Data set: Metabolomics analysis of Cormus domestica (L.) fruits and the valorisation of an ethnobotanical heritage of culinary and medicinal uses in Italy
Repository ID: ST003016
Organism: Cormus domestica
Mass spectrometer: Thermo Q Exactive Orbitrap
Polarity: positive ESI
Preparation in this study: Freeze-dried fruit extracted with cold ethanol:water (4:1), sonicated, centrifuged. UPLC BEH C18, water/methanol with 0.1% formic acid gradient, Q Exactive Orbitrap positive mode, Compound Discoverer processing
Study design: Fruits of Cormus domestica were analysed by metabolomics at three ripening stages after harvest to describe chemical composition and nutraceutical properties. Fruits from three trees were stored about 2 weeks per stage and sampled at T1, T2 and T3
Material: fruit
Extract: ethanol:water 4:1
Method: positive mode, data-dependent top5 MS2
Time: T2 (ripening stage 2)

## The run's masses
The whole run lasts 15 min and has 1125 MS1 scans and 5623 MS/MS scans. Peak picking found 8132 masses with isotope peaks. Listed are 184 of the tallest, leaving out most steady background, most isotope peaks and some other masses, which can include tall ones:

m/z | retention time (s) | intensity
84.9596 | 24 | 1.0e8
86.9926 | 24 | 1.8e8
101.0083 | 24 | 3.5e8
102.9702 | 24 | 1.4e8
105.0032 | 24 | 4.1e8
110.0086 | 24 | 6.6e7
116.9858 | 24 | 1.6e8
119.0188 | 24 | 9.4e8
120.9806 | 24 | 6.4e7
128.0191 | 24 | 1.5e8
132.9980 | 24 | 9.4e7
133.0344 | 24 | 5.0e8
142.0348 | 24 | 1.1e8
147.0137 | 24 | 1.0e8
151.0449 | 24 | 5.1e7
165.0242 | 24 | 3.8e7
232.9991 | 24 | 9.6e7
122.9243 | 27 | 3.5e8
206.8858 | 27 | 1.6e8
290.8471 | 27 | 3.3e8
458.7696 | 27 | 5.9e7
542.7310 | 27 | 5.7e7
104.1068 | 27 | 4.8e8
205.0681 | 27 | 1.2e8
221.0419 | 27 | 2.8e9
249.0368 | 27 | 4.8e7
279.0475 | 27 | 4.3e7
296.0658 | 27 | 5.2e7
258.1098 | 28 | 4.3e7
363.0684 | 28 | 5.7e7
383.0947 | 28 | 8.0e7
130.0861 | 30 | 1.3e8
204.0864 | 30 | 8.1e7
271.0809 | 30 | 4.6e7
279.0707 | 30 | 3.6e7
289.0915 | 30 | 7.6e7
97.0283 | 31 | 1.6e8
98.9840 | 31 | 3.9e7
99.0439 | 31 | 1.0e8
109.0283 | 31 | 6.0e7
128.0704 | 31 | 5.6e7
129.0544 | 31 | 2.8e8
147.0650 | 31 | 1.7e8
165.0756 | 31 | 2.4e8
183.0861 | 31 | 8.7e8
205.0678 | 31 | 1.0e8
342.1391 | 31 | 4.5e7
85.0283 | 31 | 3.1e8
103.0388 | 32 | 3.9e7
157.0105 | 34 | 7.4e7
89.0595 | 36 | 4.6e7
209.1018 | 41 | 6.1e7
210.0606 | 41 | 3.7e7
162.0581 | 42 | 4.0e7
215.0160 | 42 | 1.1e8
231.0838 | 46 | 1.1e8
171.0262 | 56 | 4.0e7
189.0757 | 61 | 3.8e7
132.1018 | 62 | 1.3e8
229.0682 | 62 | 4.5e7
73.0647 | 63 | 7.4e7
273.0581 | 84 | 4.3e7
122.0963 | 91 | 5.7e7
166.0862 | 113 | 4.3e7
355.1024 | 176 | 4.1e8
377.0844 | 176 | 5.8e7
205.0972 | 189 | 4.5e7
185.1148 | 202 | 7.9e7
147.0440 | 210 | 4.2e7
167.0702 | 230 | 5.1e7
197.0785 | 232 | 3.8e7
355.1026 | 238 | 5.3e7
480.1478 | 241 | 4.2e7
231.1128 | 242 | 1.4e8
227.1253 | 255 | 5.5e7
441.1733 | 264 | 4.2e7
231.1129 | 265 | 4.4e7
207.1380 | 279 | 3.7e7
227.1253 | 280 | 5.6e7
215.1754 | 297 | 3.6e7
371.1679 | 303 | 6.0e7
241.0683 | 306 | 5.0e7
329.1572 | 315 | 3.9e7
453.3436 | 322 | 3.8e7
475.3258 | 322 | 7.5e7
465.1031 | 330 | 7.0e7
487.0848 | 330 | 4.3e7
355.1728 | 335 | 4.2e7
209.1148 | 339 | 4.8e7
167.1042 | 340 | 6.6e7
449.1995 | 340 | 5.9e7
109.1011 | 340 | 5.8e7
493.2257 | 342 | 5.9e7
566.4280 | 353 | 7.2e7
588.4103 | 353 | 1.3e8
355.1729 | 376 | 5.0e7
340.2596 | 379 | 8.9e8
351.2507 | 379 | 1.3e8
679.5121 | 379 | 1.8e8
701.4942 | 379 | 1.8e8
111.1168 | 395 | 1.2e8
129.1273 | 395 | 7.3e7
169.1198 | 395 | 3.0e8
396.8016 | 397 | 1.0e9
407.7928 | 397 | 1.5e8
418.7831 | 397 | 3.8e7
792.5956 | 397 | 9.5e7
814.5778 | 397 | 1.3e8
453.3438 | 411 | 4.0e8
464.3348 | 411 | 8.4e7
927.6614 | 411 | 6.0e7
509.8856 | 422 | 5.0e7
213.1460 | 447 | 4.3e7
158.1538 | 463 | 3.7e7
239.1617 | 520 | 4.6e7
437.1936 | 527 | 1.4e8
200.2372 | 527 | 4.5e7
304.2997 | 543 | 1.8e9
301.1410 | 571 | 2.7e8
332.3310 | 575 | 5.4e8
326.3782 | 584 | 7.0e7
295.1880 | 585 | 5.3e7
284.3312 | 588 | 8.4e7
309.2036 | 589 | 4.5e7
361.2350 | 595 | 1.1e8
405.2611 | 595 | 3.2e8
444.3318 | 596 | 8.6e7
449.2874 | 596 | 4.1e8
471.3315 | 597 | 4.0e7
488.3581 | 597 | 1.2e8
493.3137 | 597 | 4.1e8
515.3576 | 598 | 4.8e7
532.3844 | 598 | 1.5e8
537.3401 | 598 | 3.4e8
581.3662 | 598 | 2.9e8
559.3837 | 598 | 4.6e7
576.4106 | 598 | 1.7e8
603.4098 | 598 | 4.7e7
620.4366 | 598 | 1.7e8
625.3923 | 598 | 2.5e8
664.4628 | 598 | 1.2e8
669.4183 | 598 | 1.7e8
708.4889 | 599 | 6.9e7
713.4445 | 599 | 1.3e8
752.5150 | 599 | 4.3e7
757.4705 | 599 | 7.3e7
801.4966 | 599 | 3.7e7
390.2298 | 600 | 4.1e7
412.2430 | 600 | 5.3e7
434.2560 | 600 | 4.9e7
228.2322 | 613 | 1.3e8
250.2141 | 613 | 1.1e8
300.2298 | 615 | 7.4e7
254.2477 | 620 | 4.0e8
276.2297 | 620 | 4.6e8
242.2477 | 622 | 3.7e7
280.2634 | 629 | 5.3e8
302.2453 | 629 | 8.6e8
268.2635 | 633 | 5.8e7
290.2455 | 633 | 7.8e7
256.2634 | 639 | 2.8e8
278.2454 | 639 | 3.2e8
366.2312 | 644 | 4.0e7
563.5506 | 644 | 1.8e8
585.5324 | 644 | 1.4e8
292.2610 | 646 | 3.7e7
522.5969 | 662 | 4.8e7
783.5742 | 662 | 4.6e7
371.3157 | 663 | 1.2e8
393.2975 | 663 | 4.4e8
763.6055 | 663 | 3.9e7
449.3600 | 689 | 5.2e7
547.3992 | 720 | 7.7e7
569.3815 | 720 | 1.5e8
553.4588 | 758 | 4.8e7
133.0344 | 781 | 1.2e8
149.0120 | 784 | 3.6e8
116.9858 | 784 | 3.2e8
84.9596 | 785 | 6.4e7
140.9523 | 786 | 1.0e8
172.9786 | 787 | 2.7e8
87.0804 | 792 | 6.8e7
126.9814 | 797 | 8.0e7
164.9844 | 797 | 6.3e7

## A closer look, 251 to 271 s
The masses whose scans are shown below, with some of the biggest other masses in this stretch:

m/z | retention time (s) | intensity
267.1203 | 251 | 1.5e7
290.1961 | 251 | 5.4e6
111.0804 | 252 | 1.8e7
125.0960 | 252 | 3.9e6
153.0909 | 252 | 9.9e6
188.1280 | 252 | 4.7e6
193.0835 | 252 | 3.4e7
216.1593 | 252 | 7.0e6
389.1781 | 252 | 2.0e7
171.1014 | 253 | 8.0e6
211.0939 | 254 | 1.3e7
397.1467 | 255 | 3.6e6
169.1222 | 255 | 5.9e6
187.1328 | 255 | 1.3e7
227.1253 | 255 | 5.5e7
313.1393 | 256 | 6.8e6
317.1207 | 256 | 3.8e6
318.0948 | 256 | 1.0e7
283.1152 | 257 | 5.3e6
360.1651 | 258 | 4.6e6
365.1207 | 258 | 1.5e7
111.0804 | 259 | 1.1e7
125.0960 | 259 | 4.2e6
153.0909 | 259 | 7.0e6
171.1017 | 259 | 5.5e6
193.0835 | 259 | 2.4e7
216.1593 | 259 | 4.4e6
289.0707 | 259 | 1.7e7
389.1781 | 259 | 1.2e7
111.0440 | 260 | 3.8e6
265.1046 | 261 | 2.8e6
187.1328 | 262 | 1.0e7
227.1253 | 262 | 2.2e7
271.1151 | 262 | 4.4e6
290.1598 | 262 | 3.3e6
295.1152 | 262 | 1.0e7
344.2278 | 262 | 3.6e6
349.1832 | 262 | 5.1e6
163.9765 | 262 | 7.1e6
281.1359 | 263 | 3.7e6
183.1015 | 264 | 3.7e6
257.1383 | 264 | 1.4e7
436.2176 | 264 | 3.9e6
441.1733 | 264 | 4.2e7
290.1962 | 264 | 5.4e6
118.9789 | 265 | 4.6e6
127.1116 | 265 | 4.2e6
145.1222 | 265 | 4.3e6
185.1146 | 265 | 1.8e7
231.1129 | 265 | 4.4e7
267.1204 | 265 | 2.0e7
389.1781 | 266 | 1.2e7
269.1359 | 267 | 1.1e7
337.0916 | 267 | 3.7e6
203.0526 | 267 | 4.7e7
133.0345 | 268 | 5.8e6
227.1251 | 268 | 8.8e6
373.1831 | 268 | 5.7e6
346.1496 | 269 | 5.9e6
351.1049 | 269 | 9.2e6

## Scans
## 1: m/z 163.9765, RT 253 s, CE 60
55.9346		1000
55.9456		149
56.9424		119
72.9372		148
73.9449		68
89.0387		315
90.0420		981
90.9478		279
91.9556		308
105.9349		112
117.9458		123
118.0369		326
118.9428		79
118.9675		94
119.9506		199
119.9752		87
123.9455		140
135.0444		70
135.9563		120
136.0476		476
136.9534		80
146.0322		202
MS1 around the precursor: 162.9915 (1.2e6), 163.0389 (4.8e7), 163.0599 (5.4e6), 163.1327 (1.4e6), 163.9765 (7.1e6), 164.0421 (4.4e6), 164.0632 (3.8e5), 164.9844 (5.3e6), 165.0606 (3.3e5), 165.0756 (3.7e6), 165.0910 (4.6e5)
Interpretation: Reads as inorganic or metal-containing ion. Confidence 0.80.

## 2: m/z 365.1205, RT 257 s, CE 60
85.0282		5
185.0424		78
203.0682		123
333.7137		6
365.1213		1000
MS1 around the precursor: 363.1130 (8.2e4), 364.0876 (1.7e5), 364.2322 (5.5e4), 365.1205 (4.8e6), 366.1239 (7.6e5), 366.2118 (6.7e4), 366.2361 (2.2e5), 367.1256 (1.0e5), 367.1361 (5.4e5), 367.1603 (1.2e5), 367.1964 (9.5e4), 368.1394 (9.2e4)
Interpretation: Ion C16H22NaO8+, likely [M+Na]+ of C16H22O8; structure open. Confidence 1.00.
Fragment ions: 365.1213 = C16H22NaO8+ (precursor); 203.0682 = C10H12NaO3+; 185.0424 = C6H10NaO5+; 85.0282 = C4H5O2+

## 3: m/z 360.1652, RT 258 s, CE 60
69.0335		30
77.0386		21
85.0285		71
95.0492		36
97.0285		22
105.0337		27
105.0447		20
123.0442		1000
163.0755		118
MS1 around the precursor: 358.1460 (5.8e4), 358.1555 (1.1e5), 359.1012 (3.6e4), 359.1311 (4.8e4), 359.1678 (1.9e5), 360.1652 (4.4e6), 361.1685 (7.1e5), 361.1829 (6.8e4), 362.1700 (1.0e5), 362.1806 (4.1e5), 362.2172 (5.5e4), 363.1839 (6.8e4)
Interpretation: Appears at about the same time as scan 2, and together they fit one molecule, C16H22O8, as [M+Na]+ there and [M+NH4]+ here. So this ion is probably C16H26NO8+.
Fragment ions: 163.0755 = C10H11O2+; 123.0442 = C7H7O2+; 85.0285 = C4H5O2+
Ranked candidates for C16H22O8 [M+NH4]+: Myzodendrone, CC(=O)CCc1ccc(O)c(OC2OC(CO)C(O)C(O)C2O)c1: 16%; CC(=O)CCc1ccc(OC2OC(CO)C(O)C(O)C2O)c(O)c1: 8%; something else: 76%

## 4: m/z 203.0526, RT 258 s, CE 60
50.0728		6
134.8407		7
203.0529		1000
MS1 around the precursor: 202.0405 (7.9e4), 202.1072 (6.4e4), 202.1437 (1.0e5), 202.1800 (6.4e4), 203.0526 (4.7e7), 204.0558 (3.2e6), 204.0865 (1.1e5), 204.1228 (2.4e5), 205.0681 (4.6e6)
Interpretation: Ion formula probably C6H12NaO6+. A better scan would help confirm this.

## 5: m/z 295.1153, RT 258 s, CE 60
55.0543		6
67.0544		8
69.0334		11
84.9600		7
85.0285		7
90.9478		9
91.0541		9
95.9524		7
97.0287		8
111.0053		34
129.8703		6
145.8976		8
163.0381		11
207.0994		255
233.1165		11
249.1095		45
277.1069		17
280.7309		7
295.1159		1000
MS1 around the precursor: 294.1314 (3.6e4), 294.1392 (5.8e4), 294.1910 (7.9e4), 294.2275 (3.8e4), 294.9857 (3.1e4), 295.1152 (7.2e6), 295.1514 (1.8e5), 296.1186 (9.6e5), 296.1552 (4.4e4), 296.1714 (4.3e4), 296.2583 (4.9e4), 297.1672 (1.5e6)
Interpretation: Ion C13H20NaO6+, likely [M+Na]+ of C13H20O6; structure open. Confidence 0.87.
Fragment ions: 295.1159 = C13H20NaO6+ (precursor); 249.1095 = C12H18NaO4+ (loss of CH2O2); 207.0994 = C10H16NaO3+ (loss of C3H4O3); 111.0053 = C3H4NaO3+; 69.0334 = C4H5O+

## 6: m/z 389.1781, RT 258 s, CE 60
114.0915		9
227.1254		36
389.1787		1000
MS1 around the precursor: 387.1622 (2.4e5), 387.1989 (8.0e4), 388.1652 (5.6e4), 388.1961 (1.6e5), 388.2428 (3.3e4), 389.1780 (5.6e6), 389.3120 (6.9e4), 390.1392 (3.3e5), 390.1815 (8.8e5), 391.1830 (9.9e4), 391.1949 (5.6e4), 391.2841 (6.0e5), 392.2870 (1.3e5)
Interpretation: Ion formula probably C16H30NaO9+. A better scan would help confirm this. Confidence 0.87.
Fragment ions: 389.1787 = C16H30NaO9+ (precursor); 227.1254 = C10H20NaO4+

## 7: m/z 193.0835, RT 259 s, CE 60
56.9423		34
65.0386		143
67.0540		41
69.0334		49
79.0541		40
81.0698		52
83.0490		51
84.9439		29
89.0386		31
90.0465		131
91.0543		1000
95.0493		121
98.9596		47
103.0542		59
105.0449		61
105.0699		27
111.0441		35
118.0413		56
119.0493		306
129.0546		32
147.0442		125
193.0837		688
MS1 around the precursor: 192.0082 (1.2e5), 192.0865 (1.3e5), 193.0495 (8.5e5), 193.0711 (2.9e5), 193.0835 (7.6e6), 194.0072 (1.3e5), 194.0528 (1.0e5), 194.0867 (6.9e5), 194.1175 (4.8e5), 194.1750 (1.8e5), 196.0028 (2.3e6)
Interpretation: Ion C9H14NaO3+, likely [M+Na]+ of C9H14O3; structure open. Another ion of the same compound would help confirm this. Confidence 0.88.
Fragment ions: 193.0837 = C9H14NaO3+ (precursor); 119.0493 = C8H7O+; 103.0542 = C8H7+; 95.0493 = C6H7O+ (loss of C3H7NaO2); 91.0543 = C7H7+; 90.0465 = C7H6+•; 83.0490 = C5H7O+; 81.0698 = C6H9+; 79.0541 = C6H7+; 69.0334 = C4H5O+; 67.0540 = C5H7+; 65.0386 = C5H5+

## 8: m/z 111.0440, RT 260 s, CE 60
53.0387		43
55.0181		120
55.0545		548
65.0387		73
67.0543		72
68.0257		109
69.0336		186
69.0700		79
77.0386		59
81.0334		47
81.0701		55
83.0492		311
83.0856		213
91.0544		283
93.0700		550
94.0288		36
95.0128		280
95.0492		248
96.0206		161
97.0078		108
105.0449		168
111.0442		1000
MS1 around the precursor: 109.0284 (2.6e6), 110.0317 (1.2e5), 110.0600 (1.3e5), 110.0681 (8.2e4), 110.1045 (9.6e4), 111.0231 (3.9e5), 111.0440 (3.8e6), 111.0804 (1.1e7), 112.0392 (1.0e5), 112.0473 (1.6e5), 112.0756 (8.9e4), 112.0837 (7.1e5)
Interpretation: Ion C6H7O2+, likely [M+H]+ of C6H6O2; structure open. Confidence 0.77. The spectrum may be mixed.
Fragment ions: 111.0442 = C6H7O2+ (precursor); 96.0206 = C5H4O2+•; 95.0128 = C5H3O2+ (loss of CH4); 83.0492 = C5H7O+ (loss of CO); 81.0334 = C5H5O+ (loss of CH2O); 69.0336 = C4H5O+ (loss of C2H2O); 67.0543 = C5H7+ (loss of CO2); 65.0387 = C5H5+ (loss of CH2O2); 55.0545 = C4H7+ (loss of C2O2); 55.0181 = C3H3O+ (loss of C3H4O); 53.0387 = C4H5+ (loss of C2H2O2)
Ranked candidates for C6H6O2 [M+H]+: Resorcinol, Oc1cccc(O)c1: 10%; Hydroquinone, Oc1ccc(O)cc1: 6%; something else: 84%

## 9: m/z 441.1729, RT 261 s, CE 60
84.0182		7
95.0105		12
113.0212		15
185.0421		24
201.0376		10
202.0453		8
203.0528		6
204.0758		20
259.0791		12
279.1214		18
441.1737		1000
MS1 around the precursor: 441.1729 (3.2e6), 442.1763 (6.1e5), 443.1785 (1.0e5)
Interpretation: [M+Na]+ of C19H30O10; a weak lead is COc1cc(CCCO)ccc1OC(CO)COC1OC(CO)C(O)C(O)C1O or something close to it. Confidence 0.51.
Fragment ions: 441.1737 = C19H30NaO10+ (precursor); 279.1214 = C13H20NaO5+; 259.0791 = C9H16NaO7+; 204.0758 = C10H13NaO3+•; 203.0528 = C6H12NaO6+; 201.0376 = C6H10NaO6+; 185.0421 = C6H10NaO5+; 113.0212 = C3H6NaO3+; 95.0105 = C3H4NaO2+
Ranked candidates for C19H30O10 [M+Na]+: COc1cc(CCCO)ccc1OC(CO)COC1OC(CO)C(O)C(O)C1O: 18%; CCC(O)c1ccc(OC(CO)COC2OC(CO)C(O)C(O)C2O)c(OC)c1: 4%; something else: 78%

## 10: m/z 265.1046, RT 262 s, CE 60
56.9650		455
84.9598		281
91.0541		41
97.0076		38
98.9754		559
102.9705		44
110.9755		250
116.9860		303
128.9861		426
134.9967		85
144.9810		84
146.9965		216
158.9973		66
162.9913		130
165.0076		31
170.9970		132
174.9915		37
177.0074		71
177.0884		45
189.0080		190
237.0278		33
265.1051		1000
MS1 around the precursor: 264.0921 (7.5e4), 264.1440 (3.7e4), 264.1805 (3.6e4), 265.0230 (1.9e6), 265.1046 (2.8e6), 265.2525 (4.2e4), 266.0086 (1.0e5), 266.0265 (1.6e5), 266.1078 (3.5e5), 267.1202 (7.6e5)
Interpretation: Ion formula probably C12H18NaO5+. Another ion of the same compound would help confirm this. Much of the strong signal is not assigned to this ion.

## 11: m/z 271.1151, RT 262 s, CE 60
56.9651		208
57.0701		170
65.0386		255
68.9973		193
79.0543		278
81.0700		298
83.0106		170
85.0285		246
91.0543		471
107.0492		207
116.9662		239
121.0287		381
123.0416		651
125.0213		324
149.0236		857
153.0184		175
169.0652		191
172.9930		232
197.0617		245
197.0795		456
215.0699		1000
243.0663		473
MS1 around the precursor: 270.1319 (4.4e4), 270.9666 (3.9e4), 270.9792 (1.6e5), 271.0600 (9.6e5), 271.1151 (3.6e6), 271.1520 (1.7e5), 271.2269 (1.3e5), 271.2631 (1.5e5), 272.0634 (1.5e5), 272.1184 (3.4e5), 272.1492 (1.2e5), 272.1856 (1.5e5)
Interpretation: Ion formula probably C11H20NaO6+. A better scan would help confirm this. Confidence 0.73.
Fragment ions: 197.0795 = C8H14NaO4+ (loss of C3H6O2); 125.0213 = C4H6NaO3+; 123.0416 = C5H8NaO2+; 121.0287 = C7H5O2+; 107.0492 = C7H7O+; 91.0543 = C7H7+; 85.0285 = C4H5O2+; 83.0106 = C2H4NaO2+; 81.0700 = C6H9+; 79.0543 = C6H7+; 68.9973 = C3HO2+; 65.0386 = C5H5+; 57.0701 = C4H9+

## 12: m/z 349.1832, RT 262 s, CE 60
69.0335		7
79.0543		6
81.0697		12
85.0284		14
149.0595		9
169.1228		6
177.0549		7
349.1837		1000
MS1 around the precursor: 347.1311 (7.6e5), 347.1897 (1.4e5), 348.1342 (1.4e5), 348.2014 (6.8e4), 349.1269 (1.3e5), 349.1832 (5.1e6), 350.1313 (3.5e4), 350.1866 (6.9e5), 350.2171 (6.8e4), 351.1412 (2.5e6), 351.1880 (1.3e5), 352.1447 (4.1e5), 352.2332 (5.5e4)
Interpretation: [M+Na]+ of C14H30O8, probably heptaethylene glycol, OCCOCCOCCOCCOCCOCCOCCO. Another ion of the same compound would help confirm this. Confidence 0.84.
Fragment ions: 349.1837 = C14H30NaO8+ (precursor); 169.1228 = C10H17O2+; 149.0595 = C9H9O2+; 85.0284 = C4H5O2+; 81.0697 = C6H9+; 79.0543 = C6H7+; 69.0335 = C4H5O+

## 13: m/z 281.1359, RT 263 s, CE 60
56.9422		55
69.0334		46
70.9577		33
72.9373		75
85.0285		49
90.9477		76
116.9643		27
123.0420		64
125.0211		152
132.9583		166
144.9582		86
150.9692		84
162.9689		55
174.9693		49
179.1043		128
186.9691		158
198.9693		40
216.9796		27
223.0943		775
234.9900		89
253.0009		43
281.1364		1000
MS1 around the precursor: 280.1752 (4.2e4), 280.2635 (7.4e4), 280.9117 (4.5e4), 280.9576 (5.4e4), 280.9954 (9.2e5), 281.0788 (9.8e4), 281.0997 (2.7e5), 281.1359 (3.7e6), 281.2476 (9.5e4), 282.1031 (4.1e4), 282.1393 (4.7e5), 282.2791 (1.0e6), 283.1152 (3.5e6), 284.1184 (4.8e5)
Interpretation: Ion C13H22NaO5+, likely [M+Na]+ of C13H22O5; structure open. Confidence 0.74.
Fragment ions: 281.1364 = C13H22NaO5+ (precursor); 223.0943 = C10H16NaO4+ (loss of C3H6O); 179.1043 = C9H16NaO2+; 125.0211 = C4H6NaO3+; 123.0420 = C5H8NaO2+; 85.0285 = C4H5O2+; 69.0334 = C4H5O+

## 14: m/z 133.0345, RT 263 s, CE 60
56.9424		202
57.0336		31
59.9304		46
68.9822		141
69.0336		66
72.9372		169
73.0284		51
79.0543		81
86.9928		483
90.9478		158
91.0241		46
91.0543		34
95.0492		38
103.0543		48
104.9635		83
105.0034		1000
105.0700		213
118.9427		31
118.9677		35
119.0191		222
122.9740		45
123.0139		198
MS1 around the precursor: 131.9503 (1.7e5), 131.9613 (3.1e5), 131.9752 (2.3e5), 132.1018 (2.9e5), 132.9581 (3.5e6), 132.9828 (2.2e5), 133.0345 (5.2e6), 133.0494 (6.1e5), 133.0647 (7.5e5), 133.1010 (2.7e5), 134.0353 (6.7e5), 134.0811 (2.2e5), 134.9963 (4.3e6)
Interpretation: Likely magnesium adduct ion: MgC3H9O4+. Confidence 0.97. The spectrum may be mixed.

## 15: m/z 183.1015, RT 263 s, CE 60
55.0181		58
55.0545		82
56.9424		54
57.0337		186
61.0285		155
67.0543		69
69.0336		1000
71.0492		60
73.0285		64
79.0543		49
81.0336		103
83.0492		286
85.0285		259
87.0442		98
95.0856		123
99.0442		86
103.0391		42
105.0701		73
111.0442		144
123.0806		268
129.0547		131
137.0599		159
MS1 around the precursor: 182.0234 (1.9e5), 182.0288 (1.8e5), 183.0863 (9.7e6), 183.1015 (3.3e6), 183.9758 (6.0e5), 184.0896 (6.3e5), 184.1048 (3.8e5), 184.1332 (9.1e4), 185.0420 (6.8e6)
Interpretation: Ion C10H15O3+, likely [M+H]+ of C10H14O3; structure open. Confidence 0.76. The spectrum may be mixed.
Fragment ions: 137.0599 = C8H9O2+ (loss of C2H6O); 129.0547 = C6H9O3+ (loss of C4H6); 123.0806 = C8H11O+ (loss of C2H4O2); 111.0442 = C6H7O2+ (loss of C4H8O); 105.0701 = C8H9+ (loss of C2H6O3); 103.0391 = C4H7O3+ (loss of C6H8); 99.0442 = C5H7O2+ (loss of C5H8O); 95.0856 = C7H11+ (loss of C3H4O3); 87.0442 = C4H7O2+ (loss of C6H8O); 85.0285 = C4H5O2+ (loss of C6H10O); 83.0492 = C5H7O+; 81.0336 = C5H5O+; 79.0543 = C6H7+; 73.0285 = C3H5O2+; 71.0492 = C4H7O+; 69.0336 = C4H5O+; 67.0543 = C5H7+; 61.0285 = C2H5O2+; 57.0337 = C3H5O+; 55.0545 = C4H7+; 55.0181 = C3H3O+

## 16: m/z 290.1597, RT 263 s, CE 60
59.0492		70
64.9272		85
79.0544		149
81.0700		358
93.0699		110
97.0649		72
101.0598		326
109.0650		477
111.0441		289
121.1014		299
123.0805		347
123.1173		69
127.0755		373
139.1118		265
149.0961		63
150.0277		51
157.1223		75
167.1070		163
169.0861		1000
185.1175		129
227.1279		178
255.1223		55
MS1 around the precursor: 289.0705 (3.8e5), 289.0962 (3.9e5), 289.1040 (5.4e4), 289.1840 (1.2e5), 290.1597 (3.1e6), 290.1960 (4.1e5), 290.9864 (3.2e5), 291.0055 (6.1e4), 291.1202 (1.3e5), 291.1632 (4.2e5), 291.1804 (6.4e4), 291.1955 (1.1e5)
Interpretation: Comes out with scan 5, and together they fit one molecule, C13H20O6, as [M+Na]+ there and [M+NH4]+ here. So this ion is probably C13H24NO6+.
Fragment ions: 255.1223 = C13H19O5+ (loss of H2O + NH3); 227.1279 = C12H19O4+ (loss of CH5NO2); 185.1175 = C10H17O3+; 169.0861 = C9H13O3+; 167.1070 = C10H15O2+; 157.1223 = C9H17O2+; 149.0961 = C10H13O+; 139.1118 = C9H15O+; 127.0755 = C7H11O2+; 123.1173 = C9H15+; 123.0805 = C8H11O+; 121.1014 = C9H13+; 111.0441 = C6H7O2+; 109.0650 = C7H9O+; 101.0598 = C5H9O2+; 97.0649 = C6H9O+; 93.0699 = C7H9+; 81.0700 = C6H9+; 79.0544 = C6H7+; 59.0492 = C3H7O+

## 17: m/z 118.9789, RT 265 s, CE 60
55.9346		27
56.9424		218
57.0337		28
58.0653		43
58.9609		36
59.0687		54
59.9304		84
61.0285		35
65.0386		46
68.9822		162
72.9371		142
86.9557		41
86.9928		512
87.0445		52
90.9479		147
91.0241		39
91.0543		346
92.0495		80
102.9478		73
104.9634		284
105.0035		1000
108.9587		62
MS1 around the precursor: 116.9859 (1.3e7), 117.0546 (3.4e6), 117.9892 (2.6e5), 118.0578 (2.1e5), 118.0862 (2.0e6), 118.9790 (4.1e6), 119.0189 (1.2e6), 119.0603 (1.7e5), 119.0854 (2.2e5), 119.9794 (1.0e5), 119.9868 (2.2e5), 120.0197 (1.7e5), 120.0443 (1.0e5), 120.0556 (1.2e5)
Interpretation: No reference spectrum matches. Formula: undetermined. Neutral losses: C2H4 to 90.9479, C2H6O to 72.9371.

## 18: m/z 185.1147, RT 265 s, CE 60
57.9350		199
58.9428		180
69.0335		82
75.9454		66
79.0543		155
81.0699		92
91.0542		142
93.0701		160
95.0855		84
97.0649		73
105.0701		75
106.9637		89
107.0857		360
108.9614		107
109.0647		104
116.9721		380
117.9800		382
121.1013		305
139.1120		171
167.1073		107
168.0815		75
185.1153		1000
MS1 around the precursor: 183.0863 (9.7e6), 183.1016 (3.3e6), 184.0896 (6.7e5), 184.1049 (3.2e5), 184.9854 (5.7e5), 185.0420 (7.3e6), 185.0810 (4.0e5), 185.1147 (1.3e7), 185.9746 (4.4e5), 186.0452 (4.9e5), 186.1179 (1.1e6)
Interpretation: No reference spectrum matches. Formula: undetermined. Fragments with one fitting formula: 109.0647 C7H9O+.

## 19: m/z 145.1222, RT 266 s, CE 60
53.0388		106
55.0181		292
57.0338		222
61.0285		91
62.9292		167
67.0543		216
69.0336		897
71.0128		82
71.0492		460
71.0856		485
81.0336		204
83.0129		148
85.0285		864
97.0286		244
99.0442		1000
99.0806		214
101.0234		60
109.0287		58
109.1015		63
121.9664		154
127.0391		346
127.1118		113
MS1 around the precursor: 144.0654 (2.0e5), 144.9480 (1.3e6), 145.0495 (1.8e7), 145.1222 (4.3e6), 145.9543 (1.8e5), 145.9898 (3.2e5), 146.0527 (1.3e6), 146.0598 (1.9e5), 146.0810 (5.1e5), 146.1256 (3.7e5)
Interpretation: Ion C8H17O2+, likely [M+H]+ of C8H16O2; structure open. The spectrum may be mixed.

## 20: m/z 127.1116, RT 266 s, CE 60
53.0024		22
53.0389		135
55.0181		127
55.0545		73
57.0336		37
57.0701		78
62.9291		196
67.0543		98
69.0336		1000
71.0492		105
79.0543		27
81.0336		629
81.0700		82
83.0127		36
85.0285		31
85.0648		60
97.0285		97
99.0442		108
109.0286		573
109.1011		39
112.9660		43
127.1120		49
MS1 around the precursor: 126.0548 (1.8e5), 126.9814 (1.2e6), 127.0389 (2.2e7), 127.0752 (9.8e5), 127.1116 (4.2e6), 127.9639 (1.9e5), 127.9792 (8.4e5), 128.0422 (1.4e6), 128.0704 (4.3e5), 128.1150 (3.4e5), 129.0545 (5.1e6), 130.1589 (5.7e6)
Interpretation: Ion C8H15O+, likely [M+H]+ of C8H14O; structure open. The spectrum may be mixed.

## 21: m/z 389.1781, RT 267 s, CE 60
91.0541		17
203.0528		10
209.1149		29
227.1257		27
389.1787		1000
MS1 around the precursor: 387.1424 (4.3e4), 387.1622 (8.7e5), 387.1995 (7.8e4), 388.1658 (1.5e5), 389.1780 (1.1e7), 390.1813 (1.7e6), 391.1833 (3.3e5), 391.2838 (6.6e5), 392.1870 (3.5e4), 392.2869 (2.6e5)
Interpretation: Ion C16H30NaO9+, likely [M+Na]+ of C16H30O9; structure open. Confidence 0.98.
Fragment ions: 389.1787 = C16H30NaO9+ (precursor); 227.1257 = C10H20NaO4+; 209.1149 = C10H18NaO3+; 203.0528 = C6H12NaO6+; 91.0541 = C7H7+

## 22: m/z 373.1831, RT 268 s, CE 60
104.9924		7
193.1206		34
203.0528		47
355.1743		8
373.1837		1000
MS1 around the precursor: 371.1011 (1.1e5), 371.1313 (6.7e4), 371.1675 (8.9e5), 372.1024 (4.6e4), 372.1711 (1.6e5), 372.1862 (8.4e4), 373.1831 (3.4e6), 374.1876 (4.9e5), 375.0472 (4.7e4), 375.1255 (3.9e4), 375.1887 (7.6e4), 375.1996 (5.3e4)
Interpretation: Ion C16H30NaO8+, likely [M+Na]+ of C16H30O8; structure open. Confidence 0.99.
Fragment ions: 373.1837 = C16H30NaO8+ (precursor); 203.0528 = C6H12NaO6+; 193.1206 = C10H18NaO2+
Ranked candidates for C16H30O8 [M+Na]+: p-Menthane-1,7,8-triol 8-glucoside, CC(C)(OC1OC(CO)C(O)C(O)C1O)C1CCC(O)(CO)CC1: 4%; CC(=CCO)C(O)CCC(C)(C)OC1OC(CO)C(O)C(O)C1O: 3%; C=CC(C)(CCC(O)C(C)(C)O)OC1OC(CO)C(O)C(O)C1O: 3%; something else: 90%

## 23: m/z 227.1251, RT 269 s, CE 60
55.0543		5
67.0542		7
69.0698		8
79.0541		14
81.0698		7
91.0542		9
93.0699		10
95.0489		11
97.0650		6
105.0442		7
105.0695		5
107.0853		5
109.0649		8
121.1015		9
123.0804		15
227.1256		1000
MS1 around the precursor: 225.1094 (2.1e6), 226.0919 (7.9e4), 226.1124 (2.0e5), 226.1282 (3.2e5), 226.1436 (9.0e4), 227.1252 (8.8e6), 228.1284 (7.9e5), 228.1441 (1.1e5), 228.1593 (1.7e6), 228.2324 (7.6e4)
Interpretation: Ion C10H20NaO4+, likely [M+Na]+ of C10H20O4; structure open. Confidence 0.92.
Fragment ions: 227.1256 = C10H20NaO4+ (precursor); 123.0804 = C8H11O+; 121.1015 = C9H13+; 109.0649 = C7H9O+; 107.0853 = C8H11+; 105.0695 = C8H9+; 97.0650 = C6H9O+; 95.0489 = C6H7O+; 93.0699 = C7H9+; 91.0542 = C7H7+; 81.0698 = C6H9+; 79.0541 = C6H7+; 69.0698 = C5H9+; 67.0542 = C5H7+; 55.0543 = C4H7+

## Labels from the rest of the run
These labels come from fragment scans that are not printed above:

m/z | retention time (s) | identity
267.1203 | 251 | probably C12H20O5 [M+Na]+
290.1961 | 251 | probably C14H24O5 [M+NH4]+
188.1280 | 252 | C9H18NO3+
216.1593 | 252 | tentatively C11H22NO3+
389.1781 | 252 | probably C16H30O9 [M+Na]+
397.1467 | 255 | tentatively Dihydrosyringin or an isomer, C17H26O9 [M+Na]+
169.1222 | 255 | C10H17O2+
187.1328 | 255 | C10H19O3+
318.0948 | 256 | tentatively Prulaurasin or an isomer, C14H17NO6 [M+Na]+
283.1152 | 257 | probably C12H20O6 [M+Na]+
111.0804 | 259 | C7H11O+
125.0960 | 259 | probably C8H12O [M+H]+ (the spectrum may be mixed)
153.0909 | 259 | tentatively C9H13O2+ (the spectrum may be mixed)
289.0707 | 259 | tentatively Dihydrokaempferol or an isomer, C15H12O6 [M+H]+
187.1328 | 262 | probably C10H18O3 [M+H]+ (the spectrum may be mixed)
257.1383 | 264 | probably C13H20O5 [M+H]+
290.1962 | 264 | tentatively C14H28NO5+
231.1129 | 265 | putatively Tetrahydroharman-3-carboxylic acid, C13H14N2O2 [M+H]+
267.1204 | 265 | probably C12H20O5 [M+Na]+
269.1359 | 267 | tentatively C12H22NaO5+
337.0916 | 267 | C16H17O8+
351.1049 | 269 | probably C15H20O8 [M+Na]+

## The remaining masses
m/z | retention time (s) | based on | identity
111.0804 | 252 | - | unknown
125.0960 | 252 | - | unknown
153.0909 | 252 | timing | probably [M+H-H2O]+ of the molecule that gives 188.1280 (C9H14O3)
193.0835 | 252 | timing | probably [M+Na]+ of the molecule that gives 188.1280 (C9H14O3)
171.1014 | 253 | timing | probably [M+H]+ of the molecule that gives 188.1280 (C9H14O3)
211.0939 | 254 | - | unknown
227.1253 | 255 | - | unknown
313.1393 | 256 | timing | probably [M+NH4]+ of the molecule that gives 318.0948 (tentatively Prulaurasin or an isomer)
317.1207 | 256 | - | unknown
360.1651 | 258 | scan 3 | probably C16H22O8 [M+NH4]+
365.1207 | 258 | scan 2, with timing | probably [M+Na]+ of the molecule that gives 360.1651 (C16H22O8)
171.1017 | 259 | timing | probably [M+H]+ of the molecule that gives 193.0835 (C9H14O3)
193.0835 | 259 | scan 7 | probably C9H14O3 [M+Na]+
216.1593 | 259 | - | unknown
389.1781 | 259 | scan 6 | tentatively C16H30NaO9+
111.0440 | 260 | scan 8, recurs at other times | probably C6H6O2 [M+H]+ (the spectrum may be mixed) (perhaps background, or a peak's tail)
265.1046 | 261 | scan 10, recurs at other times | tentatively C12H18NaO5+ (the spectrum may be mixed) (perhaps background, or a peak's tail)
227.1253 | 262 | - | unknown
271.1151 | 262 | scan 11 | tentatively C11H20NaO6+
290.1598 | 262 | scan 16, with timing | probably [M+NH4]+ of the molecule that gives 295.1152 (C13H20O6)
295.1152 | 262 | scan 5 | probably C13H20O6 [M+Na]+
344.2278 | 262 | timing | probably [M+NH4]+ of the molecule that gives 349.1832 (likely heptaethylene glycol), usually a lab contaminant
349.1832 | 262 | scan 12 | likely heptaethylene glycol, C14H30O8 [M+Na]+, usually a lab contaminant
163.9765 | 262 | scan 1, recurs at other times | probably an inorganic or metal-containing ion (perhaps background, or a peak's tail)
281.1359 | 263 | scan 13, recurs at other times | probably C13H22O5 [M+Na]+ (perhaps background, or a peak's tail)
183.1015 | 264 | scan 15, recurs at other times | probably C10H14O3 [M+H]+ (the spectrum may be mixed) (perhaps background, or a peak's tail)
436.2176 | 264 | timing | probably [M+NH4]+ of the molecule that gives 441.1733 (tentatively COc1cc(CCCO)ccc1OC(CO)COC1OC(CO)C(O)C(O)C1O or an isomer)
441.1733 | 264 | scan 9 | tentatively COc1cc(CCCO)ccc1OC(CO)COC1OC(CO)C(O)C(O)C1O or an isomer, C19H30O10 [M+Na]+
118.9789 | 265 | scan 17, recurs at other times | unknown (perhaps background, or a peak's tail)
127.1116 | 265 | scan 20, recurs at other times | probably C8H14O [M+H]+ (the spectrum may be mixed) (perhaps background, or a peak's tail)
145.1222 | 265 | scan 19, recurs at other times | probably C8H16O2 [M+H]+ (the spectrum may be mixed) (perhaps background, or a peak's tail)
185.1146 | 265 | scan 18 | unknown
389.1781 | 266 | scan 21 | probably C16H30O9 [M+Na]+
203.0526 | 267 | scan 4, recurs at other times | tentatively C6H12NaO6+ (perhaps background, or a peak's tail)
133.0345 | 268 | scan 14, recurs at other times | probably a magnesium adduct ion (perhaps background, or a peak's tail)
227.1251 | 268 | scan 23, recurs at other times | probably C10H20O4 [M+Na]+ (perhaps background, or a peak's tail)
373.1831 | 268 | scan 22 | probably C16H30O8 [M+Na]+
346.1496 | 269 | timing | probably [M+NH4]+ of the molecule that gives 351.1049 (C15H20O8)

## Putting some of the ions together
- At 252 s, 4 masses probably come from one molecule, C9H14O3: 188.1280 [M+NH4]+, 171.1014 [M+H]+, 193.0835 [M+Na]+ and 153.0909 [M+H-H2O]+.
- At 256 s, 2 masses probably come from one molecule, tentatively Prulaurasin or an isomer (C14H17NO6): 318.0948 [M+Na]+ and 313.1393 [M+NH4]+.
- At 258 s, 2 masses probably come from one molecule, C16H22O8: 360.1651 [M+NH4]+ and 365.1207 [M+Na]+.
- At 259 s, 2 masses probably come from one molecule, C9H14O3: 193.0835 [M+Na]+ and 171.1017 [M+H]+.
- At 262 s, 2 masses probably come from one molecule, likely heptaethylene glycol (C14H30O8), usually a lab contaminant: 349.1832 [M+Na]+ and 344.2278 [M+NH4]+.
- At 262 s, 2 masses probably come from one molecule, C13H20O6: 295.1152 [M+Na]+ and 290.1598 [M+NH4]+.
- At 264 s, 2 masses probably come from one molecule, tentatively COc1cc(CCCO)ccc1OC(CO)COC1OC(CO)C(O)C(O)C1O or an isomer (C19H30O10): 441.1733 [M+Na]+ and 436.2176 [M+NH4]+.
- At 269 s, 2 masses probably come from one molecule, C15H20O8: 351.1049 [M+Na]+ and 346.1496 [M+NH4]+.